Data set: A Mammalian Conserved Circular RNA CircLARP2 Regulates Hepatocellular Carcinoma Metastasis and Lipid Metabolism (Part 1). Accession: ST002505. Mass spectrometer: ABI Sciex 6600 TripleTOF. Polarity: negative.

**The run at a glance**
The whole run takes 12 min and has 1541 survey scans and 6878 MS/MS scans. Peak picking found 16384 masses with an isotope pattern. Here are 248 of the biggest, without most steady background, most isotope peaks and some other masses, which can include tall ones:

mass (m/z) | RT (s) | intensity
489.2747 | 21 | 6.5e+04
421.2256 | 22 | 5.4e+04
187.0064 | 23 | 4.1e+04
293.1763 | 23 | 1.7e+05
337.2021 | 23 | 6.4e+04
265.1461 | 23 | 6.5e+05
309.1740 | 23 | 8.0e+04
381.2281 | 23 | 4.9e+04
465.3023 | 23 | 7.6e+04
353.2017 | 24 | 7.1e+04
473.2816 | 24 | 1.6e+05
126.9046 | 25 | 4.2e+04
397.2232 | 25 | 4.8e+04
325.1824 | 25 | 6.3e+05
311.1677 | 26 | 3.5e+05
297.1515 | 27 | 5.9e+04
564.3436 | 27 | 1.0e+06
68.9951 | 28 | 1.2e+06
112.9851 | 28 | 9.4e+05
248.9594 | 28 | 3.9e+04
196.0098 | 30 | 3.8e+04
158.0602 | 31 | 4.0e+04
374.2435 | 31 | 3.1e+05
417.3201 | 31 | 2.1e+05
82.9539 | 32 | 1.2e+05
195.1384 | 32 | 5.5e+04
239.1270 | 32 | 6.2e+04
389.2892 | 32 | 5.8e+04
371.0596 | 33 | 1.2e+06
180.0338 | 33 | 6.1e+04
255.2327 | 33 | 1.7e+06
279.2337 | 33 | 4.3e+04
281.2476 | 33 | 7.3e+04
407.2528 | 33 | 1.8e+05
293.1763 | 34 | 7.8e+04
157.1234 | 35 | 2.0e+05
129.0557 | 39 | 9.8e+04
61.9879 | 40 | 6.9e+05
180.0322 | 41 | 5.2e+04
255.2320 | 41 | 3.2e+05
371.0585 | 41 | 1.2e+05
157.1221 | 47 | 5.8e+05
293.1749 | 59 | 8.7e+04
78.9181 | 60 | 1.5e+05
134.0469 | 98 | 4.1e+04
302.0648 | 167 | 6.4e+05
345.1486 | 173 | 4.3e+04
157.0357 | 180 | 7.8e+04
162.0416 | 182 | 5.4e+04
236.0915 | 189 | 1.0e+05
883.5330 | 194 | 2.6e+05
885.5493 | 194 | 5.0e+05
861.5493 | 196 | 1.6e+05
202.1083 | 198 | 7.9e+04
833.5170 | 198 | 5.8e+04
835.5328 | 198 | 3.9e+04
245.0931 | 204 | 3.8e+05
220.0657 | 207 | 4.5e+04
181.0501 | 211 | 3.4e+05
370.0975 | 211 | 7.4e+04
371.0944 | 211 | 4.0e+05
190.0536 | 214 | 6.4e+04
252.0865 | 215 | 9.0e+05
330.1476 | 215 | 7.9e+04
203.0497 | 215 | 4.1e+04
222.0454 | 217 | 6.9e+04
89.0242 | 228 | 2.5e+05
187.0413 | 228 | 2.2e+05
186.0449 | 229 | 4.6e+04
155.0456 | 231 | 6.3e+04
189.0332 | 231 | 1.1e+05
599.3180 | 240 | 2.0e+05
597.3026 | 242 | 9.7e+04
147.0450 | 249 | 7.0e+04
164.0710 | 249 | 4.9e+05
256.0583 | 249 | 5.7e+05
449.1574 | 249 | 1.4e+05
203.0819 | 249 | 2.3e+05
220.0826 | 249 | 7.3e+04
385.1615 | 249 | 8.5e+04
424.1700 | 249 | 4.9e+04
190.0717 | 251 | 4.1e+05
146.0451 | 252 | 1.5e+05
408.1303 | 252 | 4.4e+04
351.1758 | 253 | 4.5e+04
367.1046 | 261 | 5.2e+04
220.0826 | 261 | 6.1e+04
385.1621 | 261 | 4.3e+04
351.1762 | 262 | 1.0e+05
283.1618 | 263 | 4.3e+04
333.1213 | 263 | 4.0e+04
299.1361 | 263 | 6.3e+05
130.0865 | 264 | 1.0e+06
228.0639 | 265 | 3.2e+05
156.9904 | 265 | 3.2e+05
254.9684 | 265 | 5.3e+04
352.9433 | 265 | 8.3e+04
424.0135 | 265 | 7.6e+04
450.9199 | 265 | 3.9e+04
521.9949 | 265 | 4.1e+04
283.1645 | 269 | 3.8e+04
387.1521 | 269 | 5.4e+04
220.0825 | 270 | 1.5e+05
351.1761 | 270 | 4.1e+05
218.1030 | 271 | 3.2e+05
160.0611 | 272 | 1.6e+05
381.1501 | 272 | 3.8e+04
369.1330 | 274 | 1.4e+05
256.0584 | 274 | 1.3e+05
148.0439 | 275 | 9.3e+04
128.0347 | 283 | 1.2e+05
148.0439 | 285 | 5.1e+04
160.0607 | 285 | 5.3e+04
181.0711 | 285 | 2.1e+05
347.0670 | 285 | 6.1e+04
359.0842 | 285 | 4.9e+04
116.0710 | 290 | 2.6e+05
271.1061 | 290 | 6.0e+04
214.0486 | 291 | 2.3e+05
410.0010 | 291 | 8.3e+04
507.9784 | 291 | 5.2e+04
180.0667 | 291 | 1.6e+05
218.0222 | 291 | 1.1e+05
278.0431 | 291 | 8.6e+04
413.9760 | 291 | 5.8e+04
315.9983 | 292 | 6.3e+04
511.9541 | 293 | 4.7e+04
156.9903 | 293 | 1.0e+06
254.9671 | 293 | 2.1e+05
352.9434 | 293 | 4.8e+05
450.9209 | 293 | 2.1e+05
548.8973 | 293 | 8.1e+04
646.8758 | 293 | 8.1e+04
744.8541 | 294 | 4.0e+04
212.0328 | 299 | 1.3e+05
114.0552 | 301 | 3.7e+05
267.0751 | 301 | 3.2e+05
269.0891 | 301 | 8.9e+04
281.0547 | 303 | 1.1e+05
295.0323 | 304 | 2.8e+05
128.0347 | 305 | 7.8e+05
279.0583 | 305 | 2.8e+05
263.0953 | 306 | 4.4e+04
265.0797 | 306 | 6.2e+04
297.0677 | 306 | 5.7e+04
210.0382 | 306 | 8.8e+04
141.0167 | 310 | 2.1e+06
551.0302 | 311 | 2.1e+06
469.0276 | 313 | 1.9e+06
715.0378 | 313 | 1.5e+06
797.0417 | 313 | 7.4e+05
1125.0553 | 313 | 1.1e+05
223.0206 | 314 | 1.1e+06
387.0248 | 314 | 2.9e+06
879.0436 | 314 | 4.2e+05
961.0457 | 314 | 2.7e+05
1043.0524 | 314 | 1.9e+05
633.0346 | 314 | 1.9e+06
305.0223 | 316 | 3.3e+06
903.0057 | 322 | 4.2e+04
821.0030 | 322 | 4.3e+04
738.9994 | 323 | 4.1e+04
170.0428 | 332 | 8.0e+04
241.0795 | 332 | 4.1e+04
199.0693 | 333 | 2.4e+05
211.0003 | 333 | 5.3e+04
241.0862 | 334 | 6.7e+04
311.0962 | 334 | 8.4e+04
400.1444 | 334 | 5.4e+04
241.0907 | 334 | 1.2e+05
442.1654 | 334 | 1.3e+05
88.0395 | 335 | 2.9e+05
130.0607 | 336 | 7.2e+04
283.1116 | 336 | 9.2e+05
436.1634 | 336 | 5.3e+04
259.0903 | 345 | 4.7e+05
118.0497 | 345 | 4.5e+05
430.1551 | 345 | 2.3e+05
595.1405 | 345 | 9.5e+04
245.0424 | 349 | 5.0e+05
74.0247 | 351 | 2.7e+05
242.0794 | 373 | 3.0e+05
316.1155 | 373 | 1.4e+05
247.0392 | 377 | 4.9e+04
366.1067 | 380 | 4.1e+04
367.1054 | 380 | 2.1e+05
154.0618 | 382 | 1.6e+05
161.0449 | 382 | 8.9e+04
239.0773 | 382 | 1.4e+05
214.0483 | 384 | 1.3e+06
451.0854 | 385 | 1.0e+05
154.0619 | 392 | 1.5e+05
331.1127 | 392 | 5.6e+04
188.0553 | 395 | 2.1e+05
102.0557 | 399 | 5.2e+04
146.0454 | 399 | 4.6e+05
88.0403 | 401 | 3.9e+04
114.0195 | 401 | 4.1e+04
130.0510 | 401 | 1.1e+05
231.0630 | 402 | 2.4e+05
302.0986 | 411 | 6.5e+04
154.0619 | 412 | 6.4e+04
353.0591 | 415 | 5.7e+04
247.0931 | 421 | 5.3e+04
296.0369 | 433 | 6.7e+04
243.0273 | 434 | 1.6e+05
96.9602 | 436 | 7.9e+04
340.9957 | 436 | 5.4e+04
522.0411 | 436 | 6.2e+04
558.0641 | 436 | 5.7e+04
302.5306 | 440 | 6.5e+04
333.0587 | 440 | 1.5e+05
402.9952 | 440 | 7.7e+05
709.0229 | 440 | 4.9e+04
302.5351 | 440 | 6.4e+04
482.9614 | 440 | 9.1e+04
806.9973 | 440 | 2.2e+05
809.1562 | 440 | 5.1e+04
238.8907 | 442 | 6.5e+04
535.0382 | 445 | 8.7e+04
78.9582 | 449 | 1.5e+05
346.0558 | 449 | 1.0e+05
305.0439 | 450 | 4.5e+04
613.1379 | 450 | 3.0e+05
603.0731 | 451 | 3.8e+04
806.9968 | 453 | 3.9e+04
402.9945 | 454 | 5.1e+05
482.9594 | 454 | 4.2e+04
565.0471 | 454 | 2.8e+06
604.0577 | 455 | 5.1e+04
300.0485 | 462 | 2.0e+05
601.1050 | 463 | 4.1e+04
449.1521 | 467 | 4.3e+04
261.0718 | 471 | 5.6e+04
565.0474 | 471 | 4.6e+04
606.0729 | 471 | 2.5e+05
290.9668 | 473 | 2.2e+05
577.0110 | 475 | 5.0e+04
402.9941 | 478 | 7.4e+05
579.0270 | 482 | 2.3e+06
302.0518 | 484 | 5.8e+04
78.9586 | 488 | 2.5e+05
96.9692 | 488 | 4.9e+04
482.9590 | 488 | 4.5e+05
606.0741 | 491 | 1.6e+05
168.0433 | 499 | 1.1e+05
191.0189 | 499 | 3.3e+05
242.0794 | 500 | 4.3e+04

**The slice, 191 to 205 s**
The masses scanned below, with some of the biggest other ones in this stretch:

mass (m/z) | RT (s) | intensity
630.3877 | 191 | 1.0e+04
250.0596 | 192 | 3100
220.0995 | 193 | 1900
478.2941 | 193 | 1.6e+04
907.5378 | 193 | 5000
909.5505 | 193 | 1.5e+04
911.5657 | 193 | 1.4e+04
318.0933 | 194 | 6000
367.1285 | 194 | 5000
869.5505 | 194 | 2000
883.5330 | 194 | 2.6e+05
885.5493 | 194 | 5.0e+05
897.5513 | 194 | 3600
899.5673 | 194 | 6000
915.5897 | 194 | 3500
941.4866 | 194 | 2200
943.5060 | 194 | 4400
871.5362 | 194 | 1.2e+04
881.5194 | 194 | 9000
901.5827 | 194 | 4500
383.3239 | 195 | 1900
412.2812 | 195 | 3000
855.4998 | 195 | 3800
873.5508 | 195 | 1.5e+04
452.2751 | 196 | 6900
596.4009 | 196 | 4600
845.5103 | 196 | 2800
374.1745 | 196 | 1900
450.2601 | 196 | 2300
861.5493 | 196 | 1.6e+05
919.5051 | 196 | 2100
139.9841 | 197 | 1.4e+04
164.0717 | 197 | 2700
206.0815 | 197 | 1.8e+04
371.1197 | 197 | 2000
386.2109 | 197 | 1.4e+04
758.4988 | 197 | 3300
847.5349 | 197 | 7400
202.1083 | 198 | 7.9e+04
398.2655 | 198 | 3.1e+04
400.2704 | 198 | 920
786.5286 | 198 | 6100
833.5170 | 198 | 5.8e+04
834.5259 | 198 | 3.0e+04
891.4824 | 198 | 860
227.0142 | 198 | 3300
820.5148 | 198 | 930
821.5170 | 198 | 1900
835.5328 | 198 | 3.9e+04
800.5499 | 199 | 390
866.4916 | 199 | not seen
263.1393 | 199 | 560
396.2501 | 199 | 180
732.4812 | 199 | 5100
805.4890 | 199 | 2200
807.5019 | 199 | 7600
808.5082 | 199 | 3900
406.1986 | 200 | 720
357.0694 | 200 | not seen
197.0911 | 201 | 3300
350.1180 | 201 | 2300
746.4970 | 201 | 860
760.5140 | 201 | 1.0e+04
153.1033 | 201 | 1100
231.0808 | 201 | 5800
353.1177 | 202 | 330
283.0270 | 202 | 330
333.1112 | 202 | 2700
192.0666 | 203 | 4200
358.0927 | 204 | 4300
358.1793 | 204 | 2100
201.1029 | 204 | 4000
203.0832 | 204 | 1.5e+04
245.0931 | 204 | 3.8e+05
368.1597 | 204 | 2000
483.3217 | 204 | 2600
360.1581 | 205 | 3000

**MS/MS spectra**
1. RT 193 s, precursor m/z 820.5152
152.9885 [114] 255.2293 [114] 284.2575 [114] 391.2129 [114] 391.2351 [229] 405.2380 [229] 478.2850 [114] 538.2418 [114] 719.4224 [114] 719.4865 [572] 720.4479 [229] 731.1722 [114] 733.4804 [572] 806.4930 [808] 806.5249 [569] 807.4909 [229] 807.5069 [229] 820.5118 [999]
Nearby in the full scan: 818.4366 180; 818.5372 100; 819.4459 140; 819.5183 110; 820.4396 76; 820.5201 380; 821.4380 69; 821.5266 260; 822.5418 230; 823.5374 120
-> Tentative composition C45H75NO10P-.

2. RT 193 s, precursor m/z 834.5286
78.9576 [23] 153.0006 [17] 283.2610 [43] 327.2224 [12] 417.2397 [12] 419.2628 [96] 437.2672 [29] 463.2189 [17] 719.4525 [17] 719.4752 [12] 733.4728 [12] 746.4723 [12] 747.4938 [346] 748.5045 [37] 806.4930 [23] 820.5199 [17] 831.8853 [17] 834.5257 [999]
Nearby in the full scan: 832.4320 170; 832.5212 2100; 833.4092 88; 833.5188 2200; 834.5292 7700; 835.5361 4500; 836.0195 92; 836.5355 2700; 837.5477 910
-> Composition C46H77NO10P-; not identified further. Confidence 1.00. Class: Glycerophospholipids.
Peak formulas, by exact mass:
- 834.5257 = C46H77NO10P- (precursor)
- 820.5199 = C45H75NO10P-
- 806.4930 = C44H73NO10P-
- 747.4938 = C43H72O8P-
- 78.9576 = O3P-

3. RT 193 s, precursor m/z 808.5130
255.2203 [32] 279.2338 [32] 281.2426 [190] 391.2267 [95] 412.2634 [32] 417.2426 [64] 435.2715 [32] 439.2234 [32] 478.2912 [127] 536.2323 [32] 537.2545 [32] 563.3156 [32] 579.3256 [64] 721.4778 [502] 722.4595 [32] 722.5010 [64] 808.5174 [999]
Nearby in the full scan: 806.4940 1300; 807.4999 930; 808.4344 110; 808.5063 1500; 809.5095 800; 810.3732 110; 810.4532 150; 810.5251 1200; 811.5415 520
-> Ion C44H75NO10P-, likely [M-H]- of C44H76NO10P; structure open. Confidence 1.00. Class: Glycerophospholipids.
Peak formulas, by exact mass:
- 808.5174 = C44H75NO10P- (precursor)
- 721.4778 = C41H70O8P-
- 579.3256 = C28H52O10P-
- 563.3156 = C31H48O7P-
- 478.2912 = C23H45NO7P-
- 279.2338 = C18H31O2-

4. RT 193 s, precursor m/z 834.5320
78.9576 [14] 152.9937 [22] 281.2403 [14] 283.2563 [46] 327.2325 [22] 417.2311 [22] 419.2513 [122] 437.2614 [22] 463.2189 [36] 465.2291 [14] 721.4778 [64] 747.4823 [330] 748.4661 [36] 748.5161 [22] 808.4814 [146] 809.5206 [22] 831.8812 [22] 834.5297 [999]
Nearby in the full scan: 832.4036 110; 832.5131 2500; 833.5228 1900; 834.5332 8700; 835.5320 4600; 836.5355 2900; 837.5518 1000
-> Composition C46H77NO10P-; not identified further.

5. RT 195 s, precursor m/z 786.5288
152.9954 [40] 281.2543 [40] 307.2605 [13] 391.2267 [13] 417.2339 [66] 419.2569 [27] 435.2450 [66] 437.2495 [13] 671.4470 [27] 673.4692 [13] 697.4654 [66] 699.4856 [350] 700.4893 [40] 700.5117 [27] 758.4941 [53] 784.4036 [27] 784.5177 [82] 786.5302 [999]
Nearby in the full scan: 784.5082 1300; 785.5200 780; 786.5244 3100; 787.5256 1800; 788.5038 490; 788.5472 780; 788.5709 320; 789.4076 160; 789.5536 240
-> Composition C42H77NO10P-; not identified further.

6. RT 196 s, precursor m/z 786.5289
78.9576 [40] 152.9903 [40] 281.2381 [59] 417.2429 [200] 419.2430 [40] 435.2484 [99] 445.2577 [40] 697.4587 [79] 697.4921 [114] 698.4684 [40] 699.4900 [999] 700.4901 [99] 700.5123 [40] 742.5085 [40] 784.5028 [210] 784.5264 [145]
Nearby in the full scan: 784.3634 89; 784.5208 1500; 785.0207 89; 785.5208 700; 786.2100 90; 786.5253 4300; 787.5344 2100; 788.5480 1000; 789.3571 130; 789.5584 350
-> Composition C42H77NO10P-; not identified further.

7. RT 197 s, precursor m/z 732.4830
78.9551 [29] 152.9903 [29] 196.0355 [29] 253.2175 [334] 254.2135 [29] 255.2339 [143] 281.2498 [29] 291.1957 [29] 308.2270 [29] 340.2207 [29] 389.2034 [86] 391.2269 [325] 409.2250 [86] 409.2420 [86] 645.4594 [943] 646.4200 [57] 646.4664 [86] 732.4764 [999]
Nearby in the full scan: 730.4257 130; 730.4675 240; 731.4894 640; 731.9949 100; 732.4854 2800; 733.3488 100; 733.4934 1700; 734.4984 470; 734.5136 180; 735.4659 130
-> Composition C38H71NO10P-; not identified further. This scan alone may not settle the call.

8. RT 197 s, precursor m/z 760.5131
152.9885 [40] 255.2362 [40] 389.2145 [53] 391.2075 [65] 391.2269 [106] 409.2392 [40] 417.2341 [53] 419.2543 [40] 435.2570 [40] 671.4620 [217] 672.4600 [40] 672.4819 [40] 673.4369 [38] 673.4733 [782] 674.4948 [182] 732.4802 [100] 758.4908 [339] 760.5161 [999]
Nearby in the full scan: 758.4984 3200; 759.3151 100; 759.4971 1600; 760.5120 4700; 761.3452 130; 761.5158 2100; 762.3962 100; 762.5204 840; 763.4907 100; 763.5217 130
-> Composition C40H75NO10P-; not identified further. This scan alone may not settle the call.

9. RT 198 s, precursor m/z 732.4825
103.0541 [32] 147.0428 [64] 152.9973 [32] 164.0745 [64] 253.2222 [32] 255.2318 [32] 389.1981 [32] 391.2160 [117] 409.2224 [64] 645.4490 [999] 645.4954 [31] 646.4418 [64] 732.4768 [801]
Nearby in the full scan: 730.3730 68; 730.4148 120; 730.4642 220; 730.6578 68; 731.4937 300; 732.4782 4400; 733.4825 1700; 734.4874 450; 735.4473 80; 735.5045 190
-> Comes out with scan 8, whose fragments include this mass, so it may be a piece broken off in the ion source. Without that clue: Ion C38H71NO10P-, likely [M-H]- of C38H72NO10P; structure open. Confidence 0.95. Class: Glycerophospholipids.
Peak formulas, by exact mass:
- 732.4768 = C38H71NO10P- (precursor)
- 646.4418 = C34H65NO8P-
- 645.4490 = C35H66O8P-
- 409.2224 = C22H33O7-

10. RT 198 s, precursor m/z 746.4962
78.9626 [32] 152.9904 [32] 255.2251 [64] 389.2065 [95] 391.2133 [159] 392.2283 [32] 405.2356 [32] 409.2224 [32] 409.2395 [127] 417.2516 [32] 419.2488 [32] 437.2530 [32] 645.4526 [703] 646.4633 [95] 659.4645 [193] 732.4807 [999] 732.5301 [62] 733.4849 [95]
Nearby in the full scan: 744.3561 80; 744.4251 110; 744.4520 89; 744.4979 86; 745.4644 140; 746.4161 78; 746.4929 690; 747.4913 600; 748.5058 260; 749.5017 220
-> Tentative composition C39H73NO10P-. Confidence 0.51.
Peak formulas, by exact mass:
- 732.4807 = C38H71NO10P-
- 659.4645 = C36H68O8P-

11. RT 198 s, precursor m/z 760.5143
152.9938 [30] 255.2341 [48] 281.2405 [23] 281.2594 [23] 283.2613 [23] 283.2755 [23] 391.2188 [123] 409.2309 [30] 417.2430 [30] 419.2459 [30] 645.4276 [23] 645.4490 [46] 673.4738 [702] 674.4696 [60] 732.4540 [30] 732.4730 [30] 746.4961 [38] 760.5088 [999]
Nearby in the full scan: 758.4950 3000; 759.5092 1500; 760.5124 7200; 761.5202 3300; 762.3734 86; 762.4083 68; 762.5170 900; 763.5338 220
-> Composition C40H75NO10P-; not identified further.

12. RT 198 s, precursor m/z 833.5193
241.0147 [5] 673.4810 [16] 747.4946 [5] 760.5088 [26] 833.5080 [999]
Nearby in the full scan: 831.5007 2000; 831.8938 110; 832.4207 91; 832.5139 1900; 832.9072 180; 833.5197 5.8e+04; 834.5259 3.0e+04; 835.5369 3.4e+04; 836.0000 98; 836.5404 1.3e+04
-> Tentative composition C43H78O13P-.

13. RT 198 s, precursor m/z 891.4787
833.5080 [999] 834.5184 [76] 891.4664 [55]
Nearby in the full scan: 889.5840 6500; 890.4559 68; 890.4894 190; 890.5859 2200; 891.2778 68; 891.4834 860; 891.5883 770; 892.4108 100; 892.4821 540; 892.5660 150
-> Tentative composition C45H77ClO13P-. This ion alone may not settle the call. Some main peaks are unassigned, so the spectrum may be mixed. The spectrum may be mixed.

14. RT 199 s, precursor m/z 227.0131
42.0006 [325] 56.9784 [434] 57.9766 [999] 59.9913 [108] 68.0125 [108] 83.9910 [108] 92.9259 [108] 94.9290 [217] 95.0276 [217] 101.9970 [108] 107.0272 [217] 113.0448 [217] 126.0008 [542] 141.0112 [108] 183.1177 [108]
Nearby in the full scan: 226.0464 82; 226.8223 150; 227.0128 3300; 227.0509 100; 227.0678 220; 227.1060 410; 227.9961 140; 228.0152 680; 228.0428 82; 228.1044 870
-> Ion C8H7N2O4S-, likely [M-H]- of C8H8N2O4S; structure open. Confidence 0.92. Class: Carboxylic acids and derivatives.
Peak formulas, by exact mass:
- 141.0112 = C5H5N2OS-
- 126.0008 = C5H4NOS-
- 83.9910 = C3H2NS-
- 59.9913 = CH2NS-
- 57.9766 = CNS-

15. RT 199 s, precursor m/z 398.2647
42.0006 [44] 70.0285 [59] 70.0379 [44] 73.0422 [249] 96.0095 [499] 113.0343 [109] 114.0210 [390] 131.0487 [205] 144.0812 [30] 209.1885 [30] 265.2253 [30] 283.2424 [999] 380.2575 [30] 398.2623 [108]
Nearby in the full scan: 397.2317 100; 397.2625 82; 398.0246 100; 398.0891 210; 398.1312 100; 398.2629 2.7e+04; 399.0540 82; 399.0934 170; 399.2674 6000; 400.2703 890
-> Composition C20H36N3O5-; not identified further. Confidence 1.00. Class: Carboxylic acids and derivatives.
Peak formulas, by exact mass:
- 398.2623 = C20H36N3O5- (precursor)
- 114.0210 = C4H4NO3-
- 113.0343 = C4H5N2O2-
- 96.0095 = C4H2NO2-
- 73.0422 = C2H5N2O-
- 70.0285 = C3H4NO-

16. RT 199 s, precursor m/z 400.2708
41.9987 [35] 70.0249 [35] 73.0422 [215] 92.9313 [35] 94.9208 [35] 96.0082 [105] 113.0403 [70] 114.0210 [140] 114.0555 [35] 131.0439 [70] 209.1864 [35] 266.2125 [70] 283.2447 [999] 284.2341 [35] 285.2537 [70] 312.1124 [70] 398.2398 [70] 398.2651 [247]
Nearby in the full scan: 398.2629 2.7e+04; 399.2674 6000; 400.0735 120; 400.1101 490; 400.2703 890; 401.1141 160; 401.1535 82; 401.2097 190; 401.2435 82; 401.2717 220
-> Fragments with one fitting formula: 114.0210 C4H4NO3-, 113.0403 C9H5-, 73.0422 C2H5N2O-. The spectrum may be mixed.

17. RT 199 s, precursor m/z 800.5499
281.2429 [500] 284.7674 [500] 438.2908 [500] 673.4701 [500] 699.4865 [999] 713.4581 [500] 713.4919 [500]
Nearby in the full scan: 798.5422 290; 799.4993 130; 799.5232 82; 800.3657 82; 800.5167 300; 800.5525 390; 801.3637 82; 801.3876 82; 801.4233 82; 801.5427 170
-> Tentative composition C43H79NO10P-. This scan alone may not settle the call. The spectrum may be mixed.

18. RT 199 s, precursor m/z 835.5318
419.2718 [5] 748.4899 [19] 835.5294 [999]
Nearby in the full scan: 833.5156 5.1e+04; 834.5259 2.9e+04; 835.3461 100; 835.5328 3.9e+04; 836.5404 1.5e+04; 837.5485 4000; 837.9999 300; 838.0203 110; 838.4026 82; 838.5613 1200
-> Likely the lipid PS 40:6 (C46H78NO10P, [M-H]-). The selected precursor is its M+1 isotope peak. Confidence 0.81.

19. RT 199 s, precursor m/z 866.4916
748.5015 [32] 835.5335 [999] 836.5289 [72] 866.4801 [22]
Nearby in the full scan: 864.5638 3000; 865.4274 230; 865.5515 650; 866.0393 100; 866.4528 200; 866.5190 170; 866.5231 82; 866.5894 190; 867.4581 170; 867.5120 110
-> Tentative composition C45H72NO15-. Some main peaks are unassigned, so the spectrum may be mixed.

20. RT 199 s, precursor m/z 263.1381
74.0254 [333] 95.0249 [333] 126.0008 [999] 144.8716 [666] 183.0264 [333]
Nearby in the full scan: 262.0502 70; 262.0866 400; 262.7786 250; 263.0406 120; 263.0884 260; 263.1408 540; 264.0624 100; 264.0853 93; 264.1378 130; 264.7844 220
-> Composition C14H19N2O3-; not identified further. This scan alone may not settle the call. Some main peaks are unassigned, so the spectrum may be mixed. The spectrum may be mixed.

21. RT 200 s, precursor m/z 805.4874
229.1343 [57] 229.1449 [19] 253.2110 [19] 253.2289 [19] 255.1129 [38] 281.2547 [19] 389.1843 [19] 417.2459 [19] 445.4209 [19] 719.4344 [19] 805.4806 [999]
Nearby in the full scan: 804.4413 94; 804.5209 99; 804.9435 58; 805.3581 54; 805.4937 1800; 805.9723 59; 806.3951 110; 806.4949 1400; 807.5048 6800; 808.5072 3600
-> Likely the lipid PI 32:2 (C41H75O13P, [M-H]-). Confidence 0.74.
Peak formulas, by exact mass:
- 805.4806 = C41H74O13P- (precursor)
- 389.1843 = C18H29O9-
- 255.1129 = C13H20O3P-
- 229.1449 = C12H21O4-

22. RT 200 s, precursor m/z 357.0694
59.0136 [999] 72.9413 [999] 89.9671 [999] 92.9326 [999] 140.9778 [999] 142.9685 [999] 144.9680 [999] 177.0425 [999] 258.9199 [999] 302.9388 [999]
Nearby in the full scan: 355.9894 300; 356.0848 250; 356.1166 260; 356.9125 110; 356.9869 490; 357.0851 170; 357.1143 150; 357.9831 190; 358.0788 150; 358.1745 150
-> Reads as inorganic or metal-containing ion. Confidence 0.65.

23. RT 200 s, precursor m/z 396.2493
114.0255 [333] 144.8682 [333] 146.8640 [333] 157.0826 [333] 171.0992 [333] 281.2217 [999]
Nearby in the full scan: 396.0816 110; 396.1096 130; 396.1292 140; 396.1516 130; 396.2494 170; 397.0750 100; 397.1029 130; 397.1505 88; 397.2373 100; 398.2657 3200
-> Tentative composition C20H34N3O5-. This ion alone may not settle the call. The spectrum may be mixed.

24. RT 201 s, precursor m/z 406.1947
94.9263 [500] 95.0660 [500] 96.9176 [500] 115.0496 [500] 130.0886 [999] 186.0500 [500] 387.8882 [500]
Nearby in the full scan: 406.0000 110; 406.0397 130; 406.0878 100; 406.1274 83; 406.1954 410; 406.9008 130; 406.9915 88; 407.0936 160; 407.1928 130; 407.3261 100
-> Tentative composition C20H28N3O6-. This scan alone may not settle the call. Some main peaks are unassigned, so the spectrum may be mixed. The spectrum may be mixed.

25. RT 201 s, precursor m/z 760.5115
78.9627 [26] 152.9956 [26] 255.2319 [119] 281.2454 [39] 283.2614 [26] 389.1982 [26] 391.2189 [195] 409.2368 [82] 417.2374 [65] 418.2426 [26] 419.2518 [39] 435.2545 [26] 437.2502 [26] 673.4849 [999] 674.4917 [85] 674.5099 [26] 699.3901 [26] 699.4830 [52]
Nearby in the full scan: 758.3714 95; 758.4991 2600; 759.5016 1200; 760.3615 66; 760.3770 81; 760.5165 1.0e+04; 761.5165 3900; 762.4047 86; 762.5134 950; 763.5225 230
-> Composition C40H75NO10P-; not identified further. Confidence 1.00. Class: Glycerophospholipids.
Peak formulas, by exact mass:
- 255.2319 = C16H31O2-

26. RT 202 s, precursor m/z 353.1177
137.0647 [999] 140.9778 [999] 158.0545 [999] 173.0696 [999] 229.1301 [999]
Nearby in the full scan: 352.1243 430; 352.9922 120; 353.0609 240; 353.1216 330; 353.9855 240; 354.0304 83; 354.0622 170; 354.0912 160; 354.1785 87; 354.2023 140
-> Tentative composition C16H21N2O5S-. This scan alone may not settle the call. Confidence 0.73.
Peak formulas, by exact mass:
- 140.9778 = C4HN2O2S-
- 137.0647 = C5H13O2S-
Possible structures for C16H22N2O5S [M-H]- (probability):
- N-acetyl-methionyl-tyrosine, CSCCC(NC(C)=O)C(=O)NC(Cc1ccc(O)cc1)C(=O)O 31%
- none of these 69%

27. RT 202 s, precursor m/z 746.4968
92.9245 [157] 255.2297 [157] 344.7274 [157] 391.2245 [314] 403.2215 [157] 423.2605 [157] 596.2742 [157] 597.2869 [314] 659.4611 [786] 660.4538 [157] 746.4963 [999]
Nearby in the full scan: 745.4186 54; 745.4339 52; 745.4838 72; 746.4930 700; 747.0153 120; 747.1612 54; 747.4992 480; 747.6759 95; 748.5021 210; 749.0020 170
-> Tentative composition C39H73NO10P-.

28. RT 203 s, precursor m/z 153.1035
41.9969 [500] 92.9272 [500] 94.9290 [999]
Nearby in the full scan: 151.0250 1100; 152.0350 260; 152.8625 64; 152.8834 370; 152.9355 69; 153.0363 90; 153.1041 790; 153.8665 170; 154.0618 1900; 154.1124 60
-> Tentative composition C8H13N2O-. Some main peaks are unassigned, so the spectrum may be mixed.

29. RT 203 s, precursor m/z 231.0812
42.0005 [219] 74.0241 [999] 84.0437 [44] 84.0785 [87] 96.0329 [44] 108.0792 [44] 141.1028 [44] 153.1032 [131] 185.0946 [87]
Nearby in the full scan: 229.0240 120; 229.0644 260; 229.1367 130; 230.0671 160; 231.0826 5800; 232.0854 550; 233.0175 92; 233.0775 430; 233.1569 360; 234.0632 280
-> Ion C9H15N2O3S-, likely [M-H]- of C9H16N2O3S; structure open. Confidence 0.91. Class: Carboxylic acids and derivatives.
Peak formulas, by exact mass:
- 185.0946 = C8H13N2O3-
- 153.1032 = C8H13N2O-
- 141.1028 = C7H13N2O-
- 74.0241 = C2H4NO2-
Possible structures for C9H16N2O3S [M-H]- (probability):
- CCCC1NC(C(=O)NCC(=O)O)CS1 (in silico) 9%
- CC(C)C1NC(C(=O)NCC(=O)O)CS1 (in silico) 5%
- CC1NC(C(=O)NCC(=O)O)C(C)(C)S1 (in silico) 3%
- none of these 83%

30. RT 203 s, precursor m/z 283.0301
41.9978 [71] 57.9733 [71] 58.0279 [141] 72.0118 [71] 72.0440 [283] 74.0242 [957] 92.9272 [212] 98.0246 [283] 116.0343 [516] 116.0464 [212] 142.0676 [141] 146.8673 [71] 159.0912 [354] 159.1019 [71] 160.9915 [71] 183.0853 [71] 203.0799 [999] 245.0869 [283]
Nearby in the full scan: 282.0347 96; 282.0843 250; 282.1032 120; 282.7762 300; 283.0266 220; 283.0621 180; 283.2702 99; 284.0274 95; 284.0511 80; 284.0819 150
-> Fragments with one fitting formula: 116.0343 C4H6NO3-, 74.0242 C2H4NO2-, 72.0440 C3H6NO-. Possible markers: 74.0242 (glycinate).

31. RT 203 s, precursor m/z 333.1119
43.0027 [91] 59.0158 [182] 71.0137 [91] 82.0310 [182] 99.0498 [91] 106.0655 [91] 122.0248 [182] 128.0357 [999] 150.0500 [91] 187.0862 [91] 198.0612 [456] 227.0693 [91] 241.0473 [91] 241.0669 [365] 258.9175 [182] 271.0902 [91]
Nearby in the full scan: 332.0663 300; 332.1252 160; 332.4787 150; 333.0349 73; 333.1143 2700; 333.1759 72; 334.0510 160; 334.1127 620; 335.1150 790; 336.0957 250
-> Fragments with one fitting formula: 82.0310 C4H4NO-, 71.0137 C3H3O2-. Ranked ion formulas (unconfirmed): C13H21N2O6S- 0.21.

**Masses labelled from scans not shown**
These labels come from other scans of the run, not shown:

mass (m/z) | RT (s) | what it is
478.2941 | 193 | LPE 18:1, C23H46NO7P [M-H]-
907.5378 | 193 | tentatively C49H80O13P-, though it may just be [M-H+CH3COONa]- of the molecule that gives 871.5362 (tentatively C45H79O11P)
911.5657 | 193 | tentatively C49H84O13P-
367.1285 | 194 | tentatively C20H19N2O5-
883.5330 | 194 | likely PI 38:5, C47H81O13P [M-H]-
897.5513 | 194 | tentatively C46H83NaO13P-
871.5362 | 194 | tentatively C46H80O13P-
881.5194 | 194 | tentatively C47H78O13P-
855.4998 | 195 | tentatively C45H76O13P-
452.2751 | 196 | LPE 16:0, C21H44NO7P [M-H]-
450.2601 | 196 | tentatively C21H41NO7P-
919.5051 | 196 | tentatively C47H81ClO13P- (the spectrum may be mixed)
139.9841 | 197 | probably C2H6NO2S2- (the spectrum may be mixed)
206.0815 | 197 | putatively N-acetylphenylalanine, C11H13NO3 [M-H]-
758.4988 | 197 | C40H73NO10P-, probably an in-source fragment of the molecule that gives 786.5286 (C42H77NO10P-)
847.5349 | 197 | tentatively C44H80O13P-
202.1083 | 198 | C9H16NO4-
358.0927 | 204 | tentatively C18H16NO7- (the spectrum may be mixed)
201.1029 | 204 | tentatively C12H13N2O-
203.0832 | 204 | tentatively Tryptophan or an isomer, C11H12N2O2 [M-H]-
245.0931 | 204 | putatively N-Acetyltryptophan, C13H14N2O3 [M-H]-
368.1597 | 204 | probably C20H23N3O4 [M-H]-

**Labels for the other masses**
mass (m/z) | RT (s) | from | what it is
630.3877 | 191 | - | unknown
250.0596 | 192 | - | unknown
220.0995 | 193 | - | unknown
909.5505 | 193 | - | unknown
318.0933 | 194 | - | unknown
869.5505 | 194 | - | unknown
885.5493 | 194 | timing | probably [M+CH3COO]- of the molecule that gives 871.5362 (tentatively C45H79O11P)
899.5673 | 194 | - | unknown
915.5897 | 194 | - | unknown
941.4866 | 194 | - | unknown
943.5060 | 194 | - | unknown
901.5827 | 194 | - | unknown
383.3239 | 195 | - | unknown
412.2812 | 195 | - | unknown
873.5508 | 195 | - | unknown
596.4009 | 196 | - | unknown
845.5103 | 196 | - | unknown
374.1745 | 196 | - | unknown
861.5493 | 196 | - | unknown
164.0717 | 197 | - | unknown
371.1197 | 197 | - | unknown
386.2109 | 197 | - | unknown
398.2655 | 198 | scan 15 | C20H36N3O5-
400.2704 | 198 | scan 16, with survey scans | probably an isotope peak of 398.2655
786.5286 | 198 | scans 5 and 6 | probably C42H77NO10P-
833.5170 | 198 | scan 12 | tentatively C43H78O13P-
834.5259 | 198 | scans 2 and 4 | C46H77NO10P-
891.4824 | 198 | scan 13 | tentatively C45H77ClO13P- (the spectrum may be mixed)
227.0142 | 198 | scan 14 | probably C8H8N2O4S [M-H]-
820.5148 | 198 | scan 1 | tentatively C45H75NO10P-
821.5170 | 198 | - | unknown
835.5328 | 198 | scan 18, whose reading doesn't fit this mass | unknown
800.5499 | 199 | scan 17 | tentatively C43H79NO10P- (the spectrum may be mixed)
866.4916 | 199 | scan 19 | tentatively C45H72NO15- (the spectrum may be mixed) (not in the survey scan, so doubtful)
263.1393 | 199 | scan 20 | probably C14H19N2O3- (the spectrum may be mixed)
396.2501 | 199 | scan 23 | tentatively C20H34N3O5- (the spectrum may be mixed)
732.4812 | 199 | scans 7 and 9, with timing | C38H71NO10P-, probably an in-source fragment of the molecule that gives 760.5140 (C40H75NO10P-)
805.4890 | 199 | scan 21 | likely PI 32:2, C41H75O13P [M-H]-
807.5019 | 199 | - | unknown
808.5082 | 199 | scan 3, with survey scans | probably an isotope peak of 807.5019, and not the ion that its scan alone suggests
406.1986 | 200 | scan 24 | tentatively C20H28N3O6- (the spectrum may be mixed)
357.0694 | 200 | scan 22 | probably an inorganic or metal-containing ion (not in the survey scan, so doubtful)
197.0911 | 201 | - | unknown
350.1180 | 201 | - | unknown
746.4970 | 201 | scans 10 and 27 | tentatively C39H73NO10P-
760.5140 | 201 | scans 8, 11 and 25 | probably C40H75NO10P-
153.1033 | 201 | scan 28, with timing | C8H13N2O-, probably an in-source fragment of the molecule that gives 231.0808 (C9H16N2O3S)
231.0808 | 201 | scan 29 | probably C9H16N2O3S [M-H]-
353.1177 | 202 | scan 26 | tentatively C16H21N2O5S-
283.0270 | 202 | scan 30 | unknown
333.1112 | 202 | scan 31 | unknown
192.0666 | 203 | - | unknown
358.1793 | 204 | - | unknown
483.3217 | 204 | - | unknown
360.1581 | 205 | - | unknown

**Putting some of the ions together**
- At 194 s, 2 masses probably come from one molecule, C45H79O11P: 871.5362 [M+HCOO]- and 885.5493 [M+CH3COO]-.
- At 201 s, 2 masses probably come from one molecule, C9H16N2O3S: 231.0808 [M-H]- and 153.1033 fragment.